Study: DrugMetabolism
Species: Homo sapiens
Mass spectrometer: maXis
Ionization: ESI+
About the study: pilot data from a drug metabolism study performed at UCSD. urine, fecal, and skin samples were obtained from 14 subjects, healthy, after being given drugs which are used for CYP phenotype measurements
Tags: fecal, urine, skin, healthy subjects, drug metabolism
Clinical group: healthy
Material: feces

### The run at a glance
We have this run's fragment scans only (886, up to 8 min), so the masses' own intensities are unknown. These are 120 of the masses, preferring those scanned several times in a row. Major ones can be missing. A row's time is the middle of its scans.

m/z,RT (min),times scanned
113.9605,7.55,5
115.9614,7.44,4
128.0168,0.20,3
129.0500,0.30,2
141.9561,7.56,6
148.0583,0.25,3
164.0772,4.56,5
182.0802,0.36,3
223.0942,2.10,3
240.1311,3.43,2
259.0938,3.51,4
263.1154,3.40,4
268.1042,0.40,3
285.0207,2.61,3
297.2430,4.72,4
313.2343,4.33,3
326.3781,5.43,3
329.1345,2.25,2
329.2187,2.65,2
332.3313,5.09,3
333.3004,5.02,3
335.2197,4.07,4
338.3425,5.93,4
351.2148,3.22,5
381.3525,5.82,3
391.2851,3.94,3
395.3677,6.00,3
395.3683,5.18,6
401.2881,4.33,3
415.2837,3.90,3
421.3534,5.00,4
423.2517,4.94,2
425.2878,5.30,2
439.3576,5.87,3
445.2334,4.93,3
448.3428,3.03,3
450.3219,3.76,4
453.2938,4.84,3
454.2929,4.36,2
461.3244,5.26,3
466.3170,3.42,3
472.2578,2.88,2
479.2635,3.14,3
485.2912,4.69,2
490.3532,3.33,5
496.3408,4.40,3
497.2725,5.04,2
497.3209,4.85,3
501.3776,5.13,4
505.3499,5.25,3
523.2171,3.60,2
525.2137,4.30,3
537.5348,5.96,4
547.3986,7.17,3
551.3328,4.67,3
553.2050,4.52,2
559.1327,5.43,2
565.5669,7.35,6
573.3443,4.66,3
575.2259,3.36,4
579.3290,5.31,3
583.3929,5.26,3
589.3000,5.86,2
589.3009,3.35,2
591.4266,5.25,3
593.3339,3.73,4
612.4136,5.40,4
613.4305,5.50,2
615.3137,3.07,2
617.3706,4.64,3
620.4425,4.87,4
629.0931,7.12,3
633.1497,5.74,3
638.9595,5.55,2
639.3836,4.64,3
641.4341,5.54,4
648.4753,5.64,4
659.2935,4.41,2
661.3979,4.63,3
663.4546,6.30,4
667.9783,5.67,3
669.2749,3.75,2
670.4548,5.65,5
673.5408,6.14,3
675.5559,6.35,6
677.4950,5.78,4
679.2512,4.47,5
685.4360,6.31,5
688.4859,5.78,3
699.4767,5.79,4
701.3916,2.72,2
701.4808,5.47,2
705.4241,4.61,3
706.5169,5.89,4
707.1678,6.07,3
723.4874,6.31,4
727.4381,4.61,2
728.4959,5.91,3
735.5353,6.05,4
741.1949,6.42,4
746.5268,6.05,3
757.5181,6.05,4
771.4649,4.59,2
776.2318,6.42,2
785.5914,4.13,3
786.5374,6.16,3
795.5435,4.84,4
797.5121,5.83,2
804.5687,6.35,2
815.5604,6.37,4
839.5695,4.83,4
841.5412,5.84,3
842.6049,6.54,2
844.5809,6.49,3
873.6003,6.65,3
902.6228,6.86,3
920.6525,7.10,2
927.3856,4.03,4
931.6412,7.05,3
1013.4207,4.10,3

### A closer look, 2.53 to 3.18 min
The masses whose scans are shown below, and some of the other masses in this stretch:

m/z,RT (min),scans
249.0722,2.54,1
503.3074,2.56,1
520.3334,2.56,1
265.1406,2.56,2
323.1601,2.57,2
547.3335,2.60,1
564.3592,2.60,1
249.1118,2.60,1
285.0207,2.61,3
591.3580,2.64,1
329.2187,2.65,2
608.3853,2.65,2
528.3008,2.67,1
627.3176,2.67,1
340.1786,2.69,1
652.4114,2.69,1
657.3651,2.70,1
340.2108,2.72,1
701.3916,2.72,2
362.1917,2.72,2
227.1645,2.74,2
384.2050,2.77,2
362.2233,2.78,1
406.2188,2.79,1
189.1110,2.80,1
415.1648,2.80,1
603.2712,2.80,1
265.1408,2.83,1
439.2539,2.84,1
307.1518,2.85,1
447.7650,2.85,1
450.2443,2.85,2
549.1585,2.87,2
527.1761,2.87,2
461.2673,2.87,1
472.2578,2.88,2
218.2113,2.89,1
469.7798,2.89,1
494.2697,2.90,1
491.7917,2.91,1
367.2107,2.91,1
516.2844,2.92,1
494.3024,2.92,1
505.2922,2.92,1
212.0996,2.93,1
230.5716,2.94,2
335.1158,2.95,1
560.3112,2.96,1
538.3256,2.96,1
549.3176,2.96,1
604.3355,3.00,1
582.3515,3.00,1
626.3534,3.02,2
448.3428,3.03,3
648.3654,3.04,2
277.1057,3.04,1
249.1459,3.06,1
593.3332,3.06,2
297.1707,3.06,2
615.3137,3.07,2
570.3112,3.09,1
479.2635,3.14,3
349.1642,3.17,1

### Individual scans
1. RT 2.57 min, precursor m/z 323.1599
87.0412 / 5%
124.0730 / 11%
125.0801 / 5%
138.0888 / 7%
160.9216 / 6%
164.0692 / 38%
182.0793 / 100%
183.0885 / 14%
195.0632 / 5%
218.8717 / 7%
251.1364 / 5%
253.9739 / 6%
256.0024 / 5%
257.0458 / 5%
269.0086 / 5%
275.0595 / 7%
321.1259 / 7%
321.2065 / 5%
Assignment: Best ion formula, uncertain: C16H23N2O5+. The call may need more than this one scan. Estimated probability 0.58.
Annotated peaks: m/z 251.1364 C13H19N2O3+ (loss of C3H4O2) | m/z 195.0632 C10H11O4+ (loss of C6H12N2O) | m/z 182.0793 C9H12NO3+ (loss of C7H11NO2) | m/z 164.0692 C9H10NO2+ (loss of C7H13NO3)

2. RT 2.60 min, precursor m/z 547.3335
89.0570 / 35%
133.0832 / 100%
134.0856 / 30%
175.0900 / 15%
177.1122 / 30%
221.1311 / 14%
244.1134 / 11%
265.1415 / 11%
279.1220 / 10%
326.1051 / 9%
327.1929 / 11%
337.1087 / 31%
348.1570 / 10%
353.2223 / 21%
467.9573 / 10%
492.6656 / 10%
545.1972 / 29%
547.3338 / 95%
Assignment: Best ion formula, uncertain: C24H51O13+. This scan alone may not settle the call. Much of the strong signal is not assigned to this ion.

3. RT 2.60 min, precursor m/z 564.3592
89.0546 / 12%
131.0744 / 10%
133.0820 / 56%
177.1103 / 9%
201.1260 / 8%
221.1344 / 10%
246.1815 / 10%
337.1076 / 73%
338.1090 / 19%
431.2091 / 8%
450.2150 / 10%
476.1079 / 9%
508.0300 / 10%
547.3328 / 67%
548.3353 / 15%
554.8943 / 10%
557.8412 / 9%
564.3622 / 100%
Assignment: Ion formula C24H54NO13+; adduct and structure open. This scan alone may not settle the call.

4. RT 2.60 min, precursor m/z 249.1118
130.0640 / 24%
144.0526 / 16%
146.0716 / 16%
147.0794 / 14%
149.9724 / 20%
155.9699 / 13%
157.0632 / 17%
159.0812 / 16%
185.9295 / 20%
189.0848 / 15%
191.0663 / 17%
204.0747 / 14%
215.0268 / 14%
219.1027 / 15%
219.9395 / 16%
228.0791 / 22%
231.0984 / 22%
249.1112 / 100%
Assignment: Best ion formula, uncertain: C14H17O4+.

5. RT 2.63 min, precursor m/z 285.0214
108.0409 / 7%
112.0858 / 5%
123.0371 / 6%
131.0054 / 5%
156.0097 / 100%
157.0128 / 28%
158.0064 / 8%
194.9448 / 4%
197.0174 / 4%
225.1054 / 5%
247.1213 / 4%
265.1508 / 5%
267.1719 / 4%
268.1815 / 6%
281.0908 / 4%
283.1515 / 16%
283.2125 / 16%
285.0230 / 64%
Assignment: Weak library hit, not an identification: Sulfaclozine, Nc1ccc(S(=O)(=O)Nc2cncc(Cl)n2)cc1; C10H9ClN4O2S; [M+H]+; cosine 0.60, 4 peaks. No formula scored well.

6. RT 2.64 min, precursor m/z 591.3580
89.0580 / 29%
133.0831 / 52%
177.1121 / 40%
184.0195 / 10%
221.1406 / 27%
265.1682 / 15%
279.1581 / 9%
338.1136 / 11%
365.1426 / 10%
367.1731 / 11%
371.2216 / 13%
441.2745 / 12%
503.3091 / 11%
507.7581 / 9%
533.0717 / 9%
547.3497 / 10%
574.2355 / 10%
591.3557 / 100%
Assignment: Ion formula C26H55O14+; adduct and structure open. This scan alone may not settle the call.

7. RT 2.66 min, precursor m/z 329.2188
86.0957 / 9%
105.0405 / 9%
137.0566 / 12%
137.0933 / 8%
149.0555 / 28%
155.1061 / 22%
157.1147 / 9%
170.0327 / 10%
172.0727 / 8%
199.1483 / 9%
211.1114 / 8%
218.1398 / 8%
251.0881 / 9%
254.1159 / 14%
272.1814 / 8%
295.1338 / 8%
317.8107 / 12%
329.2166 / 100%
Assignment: Best ion formula, uncertain: C15H29N4O4+. This scan alone may not settle the call.

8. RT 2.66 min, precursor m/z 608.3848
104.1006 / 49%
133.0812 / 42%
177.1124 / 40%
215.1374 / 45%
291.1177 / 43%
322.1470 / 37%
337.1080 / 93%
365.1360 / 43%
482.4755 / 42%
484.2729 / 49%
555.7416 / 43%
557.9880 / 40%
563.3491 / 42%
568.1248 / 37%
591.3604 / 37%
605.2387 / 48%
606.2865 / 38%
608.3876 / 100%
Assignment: Best ion formula, uncertain: C26H58NO14+. This scan alone may not settle the call. Much of the strong signal is not assigned to this ion.

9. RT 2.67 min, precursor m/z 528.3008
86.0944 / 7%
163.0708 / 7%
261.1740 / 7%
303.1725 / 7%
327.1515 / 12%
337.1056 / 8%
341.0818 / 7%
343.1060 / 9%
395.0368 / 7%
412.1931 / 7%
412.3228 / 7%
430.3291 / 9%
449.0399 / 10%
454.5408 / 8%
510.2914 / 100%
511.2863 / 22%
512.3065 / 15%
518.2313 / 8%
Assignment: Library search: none. No formula scored well. Mass differences fit H2O to 510.2914. By mass alone: 86.0944 C5H12N+.

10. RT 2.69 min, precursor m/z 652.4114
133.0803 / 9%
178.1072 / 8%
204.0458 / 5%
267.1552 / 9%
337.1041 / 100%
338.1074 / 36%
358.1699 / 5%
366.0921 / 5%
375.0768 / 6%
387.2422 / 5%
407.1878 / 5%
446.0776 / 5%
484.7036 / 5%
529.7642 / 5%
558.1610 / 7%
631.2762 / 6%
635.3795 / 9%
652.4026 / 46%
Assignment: Best ion formula, uncertain: C28H62NO15+. This scan alone may not settle the call.

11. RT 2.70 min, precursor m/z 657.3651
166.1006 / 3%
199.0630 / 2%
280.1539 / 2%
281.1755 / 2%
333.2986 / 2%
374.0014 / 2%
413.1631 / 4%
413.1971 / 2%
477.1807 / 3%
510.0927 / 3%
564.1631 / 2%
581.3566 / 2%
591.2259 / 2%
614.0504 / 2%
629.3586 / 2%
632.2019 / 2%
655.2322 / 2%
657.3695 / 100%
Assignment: Best ion formula, uncertain: C28H58NaO15+. This ion alone may not settle the call.

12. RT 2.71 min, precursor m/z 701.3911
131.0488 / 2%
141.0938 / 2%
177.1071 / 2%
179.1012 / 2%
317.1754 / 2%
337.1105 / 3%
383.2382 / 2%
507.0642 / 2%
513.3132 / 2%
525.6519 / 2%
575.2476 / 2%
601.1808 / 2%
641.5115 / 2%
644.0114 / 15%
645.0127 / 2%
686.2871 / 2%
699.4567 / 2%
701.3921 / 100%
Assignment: Best ion formula, uncertain: C30H62NaO16+. This ion alone may not settle the call.

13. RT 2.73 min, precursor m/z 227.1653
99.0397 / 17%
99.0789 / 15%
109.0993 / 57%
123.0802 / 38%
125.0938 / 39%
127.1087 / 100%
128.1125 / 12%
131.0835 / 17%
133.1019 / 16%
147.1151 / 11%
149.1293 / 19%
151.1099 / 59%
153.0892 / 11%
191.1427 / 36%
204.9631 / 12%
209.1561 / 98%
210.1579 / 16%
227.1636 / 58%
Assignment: Likely formula C13H22O3 ([M+H]+, ion C13H23O3+).

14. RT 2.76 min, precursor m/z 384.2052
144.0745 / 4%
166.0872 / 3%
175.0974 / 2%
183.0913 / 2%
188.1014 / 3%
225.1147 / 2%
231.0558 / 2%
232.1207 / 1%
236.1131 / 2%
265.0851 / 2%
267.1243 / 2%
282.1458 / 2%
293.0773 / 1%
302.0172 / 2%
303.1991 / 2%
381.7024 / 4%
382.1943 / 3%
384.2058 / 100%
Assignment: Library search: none. No formula scored well. By mass alone: 144.0745 C5H10N3O2+.

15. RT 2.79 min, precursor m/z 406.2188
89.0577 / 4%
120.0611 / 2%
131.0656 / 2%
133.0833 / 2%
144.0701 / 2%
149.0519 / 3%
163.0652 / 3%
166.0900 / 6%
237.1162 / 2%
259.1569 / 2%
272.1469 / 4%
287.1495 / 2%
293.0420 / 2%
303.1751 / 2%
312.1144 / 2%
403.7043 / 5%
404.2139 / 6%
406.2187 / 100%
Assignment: Best ion formula, uncertain: C22H32NO6+. This ion alone may not settle the call.

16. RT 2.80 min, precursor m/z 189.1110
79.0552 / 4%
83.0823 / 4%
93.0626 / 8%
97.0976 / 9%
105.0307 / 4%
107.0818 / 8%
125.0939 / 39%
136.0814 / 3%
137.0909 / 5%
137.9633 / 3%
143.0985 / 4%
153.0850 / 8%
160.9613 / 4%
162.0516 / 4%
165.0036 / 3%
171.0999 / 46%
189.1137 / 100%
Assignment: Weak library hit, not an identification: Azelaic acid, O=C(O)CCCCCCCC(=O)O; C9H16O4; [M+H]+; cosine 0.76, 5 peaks. Formula candidates: C9H17O4+, score 0.90. The first would be C9H16O4 as [M+H]+. Under C9H17O4+: fragment formulas: 171.0999 C9H15O3+, 125.0939 C8H13O+, 79.0552 C6H7+. Mass differences fit H2O to 171.0999, CH2O2 + H2O to 125.0939.

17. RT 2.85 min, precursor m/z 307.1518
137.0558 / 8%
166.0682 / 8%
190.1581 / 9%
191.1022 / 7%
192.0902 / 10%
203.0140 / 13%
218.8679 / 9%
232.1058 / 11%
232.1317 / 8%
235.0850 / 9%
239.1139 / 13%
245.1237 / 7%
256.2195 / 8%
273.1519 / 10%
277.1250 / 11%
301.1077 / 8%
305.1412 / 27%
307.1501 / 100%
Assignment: Best ion formula, uncertain: C15H24NaO5+. This scan alone may not settle the call.

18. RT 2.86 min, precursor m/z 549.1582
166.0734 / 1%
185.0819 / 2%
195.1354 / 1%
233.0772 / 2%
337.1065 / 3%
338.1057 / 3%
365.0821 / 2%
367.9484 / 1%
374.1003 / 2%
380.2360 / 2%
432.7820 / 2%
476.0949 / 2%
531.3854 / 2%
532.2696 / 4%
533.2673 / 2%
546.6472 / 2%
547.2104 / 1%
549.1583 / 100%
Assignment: Best ion formula, uncertain: C24H30NaO13+. This ion alone may not settle the call.

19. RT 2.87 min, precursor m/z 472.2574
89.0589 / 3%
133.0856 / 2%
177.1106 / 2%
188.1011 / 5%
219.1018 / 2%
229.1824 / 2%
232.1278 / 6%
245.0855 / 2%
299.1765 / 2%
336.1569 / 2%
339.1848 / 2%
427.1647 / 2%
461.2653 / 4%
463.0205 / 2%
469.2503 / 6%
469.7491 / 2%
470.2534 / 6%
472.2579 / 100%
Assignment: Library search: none. No formula scored well. By mass alone: 89.0589 C4H9O2+. Possible markers: 89.0589 (polyethylene glycol unit).

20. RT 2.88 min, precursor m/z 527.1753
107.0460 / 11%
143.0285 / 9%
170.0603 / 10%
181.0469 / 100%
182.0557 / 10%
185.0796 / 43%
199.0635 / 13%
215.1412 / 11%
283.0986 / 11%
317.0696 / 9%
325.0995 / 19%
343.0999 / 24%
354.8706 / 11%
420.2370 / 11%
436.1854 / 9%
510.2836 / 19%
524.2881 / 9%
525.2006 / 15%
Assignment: Best ion formula, uncertain: C24H31O13+. Estimated probability 0.79.
Chance of each structure for C24H30O13 [M+H]+: COc1cc(C(=O)OCC2OC(Oc3cc(OC)c(OC)c(OC)c3)C(O)C(O)C2O)cc(OC)c1O 0.14 | not listed 0.86
Annotated peaks: m/z 343.0999 C15H19O9+ (loss of C9H12O4) | m/z 317.0696 C9H17O12+ | m/z 283.0986 C10H19O9+ | m/z 215.1412 C15H19O+ | m/z 185.0796 C9H13O4+ | m/z 181.0469 C9H9O4+

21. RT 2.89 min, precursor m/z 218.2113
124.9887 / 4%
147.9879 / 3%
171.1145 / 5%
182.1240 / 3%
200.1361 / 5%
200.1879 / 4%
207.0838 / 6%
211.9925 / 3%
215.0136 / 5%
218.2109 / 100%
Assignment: Best ion formula, uncertain: C12H28NO2+.

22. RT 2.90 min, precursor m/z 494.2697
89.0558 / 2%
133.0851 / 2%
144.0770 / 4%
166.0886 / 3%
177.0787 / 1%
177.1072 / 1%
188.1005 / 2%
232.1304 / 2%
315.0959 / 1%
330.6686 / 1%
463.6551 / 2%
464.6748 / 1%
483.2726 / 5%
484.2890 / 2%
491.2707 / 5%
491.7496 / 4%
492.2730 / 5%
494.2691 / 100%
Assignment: Best ion formula, uncertain: C26H40NO8+. This ion alone may not settle the call.

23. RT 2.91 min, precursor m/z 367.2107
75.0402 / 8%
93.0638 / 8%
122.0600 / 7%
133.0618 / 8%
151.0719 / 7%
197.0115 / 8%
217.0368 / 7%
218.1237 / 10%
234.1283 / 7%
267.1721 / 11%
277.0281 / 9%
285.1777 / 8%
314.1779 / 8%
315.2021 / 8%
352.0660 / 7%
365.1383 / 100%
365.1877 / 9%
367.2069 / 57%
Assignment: Best ion formula, uncertain: C20H31O6+. This scan alone may not settle the call.

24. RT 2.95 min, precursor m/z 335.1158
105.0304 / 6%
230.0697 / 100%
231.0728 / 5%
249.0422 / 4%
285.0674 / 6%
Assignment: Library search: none. Formula candidates: C15H19N4O3S+, score 0.34.

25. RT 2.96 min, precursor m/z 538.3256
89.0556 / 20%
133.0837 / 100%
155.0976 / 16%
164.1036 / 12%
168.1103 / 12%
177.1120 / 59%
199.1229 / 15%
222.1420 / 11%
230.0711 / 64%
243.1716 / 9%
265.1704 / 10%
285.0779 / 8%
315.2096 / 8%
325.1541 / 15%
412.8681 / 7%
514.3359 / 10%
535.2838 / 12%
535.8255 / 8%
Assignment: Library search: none. Formula candidates: C27H50NNaO6P+, score 0.23.

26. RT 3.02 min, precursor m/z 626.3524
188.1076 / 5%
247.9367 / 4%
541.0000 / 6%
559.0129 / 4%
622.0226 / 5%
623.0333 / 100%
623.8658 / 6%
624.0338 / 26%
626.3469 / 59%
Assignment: Best ion formula, uncertain: C32H52NO11+. This scan alone may not settle the call. Much of the strong signal is not assigned to this ion.

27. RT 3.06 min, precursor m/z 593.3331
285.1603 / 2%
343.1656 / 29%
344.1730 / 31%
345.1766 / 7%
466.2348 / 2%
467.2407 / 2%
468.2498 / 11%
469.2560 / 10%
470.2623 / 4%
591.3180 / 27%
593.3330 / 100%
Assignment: Likely formula C33H44N4O6 ([M+H]+, ion C33H45N4O6+). Estimated probability 0.87. Class: Tetrapyrroles and derivatives.
Chance of each structure for C33H44N4O6 [M+H]+: CCC1=C(C)C(=O)NC1CC1=NC(=Cc2[nH]c(CC3NC(=O)C(CC)C3C)c(C)c2CCC(=O)O)C(CCC(=O)O)=C1C (in silico) 0.12 | CCC=C(C)C(Cc1[nH]c(C=C2N=C(CC3NC(=O)C(C)=C3CC)C(C)=C2CCC(=O)O)c(CCC(=O)O)c1C)NC=O 0.04 | not listed 0.84
Annotated peaks: m/z 593.3330 precursor | m/z 469.2560 C28H37O6+ (loss of C5H8N4) | m/z 467.2407 C28H35O6+ (loss of C5H10N4) | m/z 344.1730 C22H22N3O+

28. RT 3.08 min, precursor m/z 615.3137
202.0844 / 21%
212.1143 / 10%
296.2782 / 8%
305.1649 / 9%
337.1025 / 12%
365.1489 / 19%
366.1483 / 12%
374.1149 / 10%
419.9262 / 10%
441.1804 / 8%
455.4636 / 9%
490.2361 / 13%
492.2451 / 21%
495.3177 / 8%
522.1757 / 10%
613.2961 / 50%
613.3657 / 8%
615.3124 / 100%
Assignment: Elutes with scan 27, and the two masses fit one molecule, C33H44N4O6, as [M+H]+ there and [M+Na]+ here. The ion is then C33H44N4NaO6+.
Annotated peaks: m/z 615.3124 precursor | m/z 374.1149 C21H16N3O4+ | m/z 212.1143 C11H15N3Na+

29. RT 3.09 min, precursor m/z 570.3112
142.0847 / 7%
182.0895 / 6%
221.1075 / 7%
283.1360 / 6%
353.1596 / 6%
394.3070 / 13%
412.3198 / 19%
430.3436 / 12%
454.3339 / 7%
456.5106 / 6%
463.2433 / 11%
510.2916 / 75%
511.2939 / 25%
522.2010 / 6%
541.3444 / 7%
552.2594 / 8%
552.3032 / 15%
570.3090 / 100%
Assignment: Likely formula C29H47NO8S ([M+H]+, ion C29H48NO8S+). Estimated probability 0.76. Class: Steroids and steroid derivatives. This scan alone may not settle the call.
Annotated peaks: m/z 570.3090 precursor | m/z 510.2916 C27H44NO6S+ (loss of C2H4O2) | m/z 454.3339 C26H48NO3S+ (loss of C3O5) | m/z 394.3070 C27H40NO+ | m/z 142.0847 C7H12NO2+

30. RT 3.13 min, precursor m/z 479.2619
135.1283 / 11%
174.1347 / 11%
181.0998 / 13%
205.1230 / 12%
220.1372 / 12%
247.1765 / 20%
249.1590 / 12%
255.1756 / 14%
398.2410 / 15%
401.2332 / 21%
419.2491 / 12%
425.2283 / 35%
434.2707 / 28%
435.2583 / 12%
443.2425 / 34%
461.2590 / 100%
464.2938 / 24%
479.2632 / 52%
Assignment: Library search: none. No formula scored well. Mass differences fit 2 H2O to 443.2425, 3 H2O to 425.2283.

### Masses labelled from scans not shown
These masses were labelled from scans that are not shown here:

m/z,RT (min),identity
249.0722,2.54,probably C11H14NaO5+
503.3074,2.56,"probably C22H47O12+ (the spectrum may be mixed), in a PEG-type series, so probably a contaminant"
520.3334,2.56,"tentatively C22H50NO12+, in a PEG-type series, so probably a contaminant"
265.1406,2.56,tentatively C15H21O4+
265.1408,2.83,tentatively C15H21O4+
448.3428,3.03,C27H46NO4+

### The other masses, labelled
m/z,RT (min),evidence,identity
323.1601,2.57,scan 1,tentatively C16H23N2O5+
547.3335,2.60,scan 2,"tentatively C24H51O13+ (the spectrum may be mixed), in a PEG-type series, so probably a contaminant"
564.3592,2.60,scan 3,"probably C24H54NO13+, in a PEG-type series, so probably a contaminant"
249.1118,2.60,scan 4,tentatively C14H17O4+
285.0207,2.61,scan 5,not assigned
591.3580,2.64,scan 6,"probably C26H55O14+, in a PEG-type series, so probably a contaminant"
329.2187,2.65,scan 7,tentatively C15H29N4O4+
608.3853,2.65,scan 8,"tentatively C26H58NO14+ (the spectrum may be mixed), in a PEG-type series, so probably a contaminant"
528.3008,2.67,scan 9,not assigned
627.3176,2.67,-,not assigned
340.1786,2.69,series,"probably an ethoxylated polymer, one of a series with steps of C2H4O"
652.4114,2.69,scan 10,"tentatively C28H62NO15+, in a PEG-type series, so probably a contaminant"
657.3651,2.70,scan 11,tentatively C28H58NaO15+
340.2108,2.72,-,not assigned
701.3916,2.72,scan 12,tentatively C30H62NaO16+
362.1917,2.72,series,"probably an ethoxylated polymer, one of a series with steps of C2H4O"
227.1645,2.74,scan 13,probably C13H22O3 [M+H]+
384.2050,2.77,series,"probably an ethoxylated polymer, one of a series with steps of C2H4O"
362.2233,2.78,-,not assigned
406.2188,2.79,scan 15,"tentatively C22H32NO6+, in a PEG-type series, so probably a contaminant"
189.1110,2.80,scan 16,not assigned
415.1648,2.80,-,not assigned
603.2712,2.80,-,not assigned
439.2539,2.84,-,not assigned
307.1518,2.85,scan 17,tentatively C15H24NaO5+
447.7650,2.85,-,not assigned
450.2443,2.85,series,"probably an ethoxylated polymer, one of a series with steps of C2H4O"
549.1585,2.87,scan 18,tentatively C24H30NaO13+
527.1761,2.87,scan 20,tentatively C24H31O13+
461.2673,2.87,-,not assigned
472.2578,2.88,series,"probably an ethoxylated polymer, one of a series with steps of C2H4O"
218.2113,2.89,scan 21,tentatively C12H28NO2+
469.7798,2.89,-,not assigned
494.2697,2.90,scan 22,"tentatively C26H40NO8+, in a PEG-type series, so probably a contaminant"
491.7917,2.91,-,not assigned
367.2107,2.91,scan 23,tentatively C20H31O6+
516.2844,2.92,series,"probably an ethoxylated polymer, one of a series with steps of C2H4O"
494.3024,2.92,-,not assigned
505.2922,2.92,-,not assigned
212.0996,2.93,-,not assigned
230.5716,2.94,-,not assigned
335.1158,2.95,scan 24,not assigned
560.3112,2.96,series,"probably an ethoxylated polymer, one of a series with steps of C2H4O"
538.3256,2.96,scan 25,not assigned
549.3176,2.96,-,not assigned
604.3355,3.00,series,"probably an ethoxylated polymer, one of a series with steps of C2H4O"
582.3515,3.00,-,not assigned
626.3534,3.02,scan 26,"tentatively C32H52NO11+ (the spectrum may be mixed), in a PEG-type series, so probably a contaminant"
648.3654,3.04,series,"probably an ethoxylated polymer, one of a series with steps of C2H4O"
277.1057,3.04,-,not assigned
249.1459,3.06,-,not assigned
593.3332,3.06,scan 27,probably C33H44N4O6 [M+H]+
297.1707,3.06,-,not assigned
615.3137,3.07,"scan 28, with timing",probably [M+Na]+ of the molecule that gives 593.3332 (C33H44N4O6)
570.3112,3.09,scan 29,probably C29H47NO8S [M+H]+
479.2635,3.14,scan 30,not assigned
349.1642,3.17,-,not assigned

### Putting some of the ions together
- At 3.06 min, 2 masses probably come from one molecule, C33H44N4O6: 593.3332 [M+H]+ and 615.3137 [M+Na]+.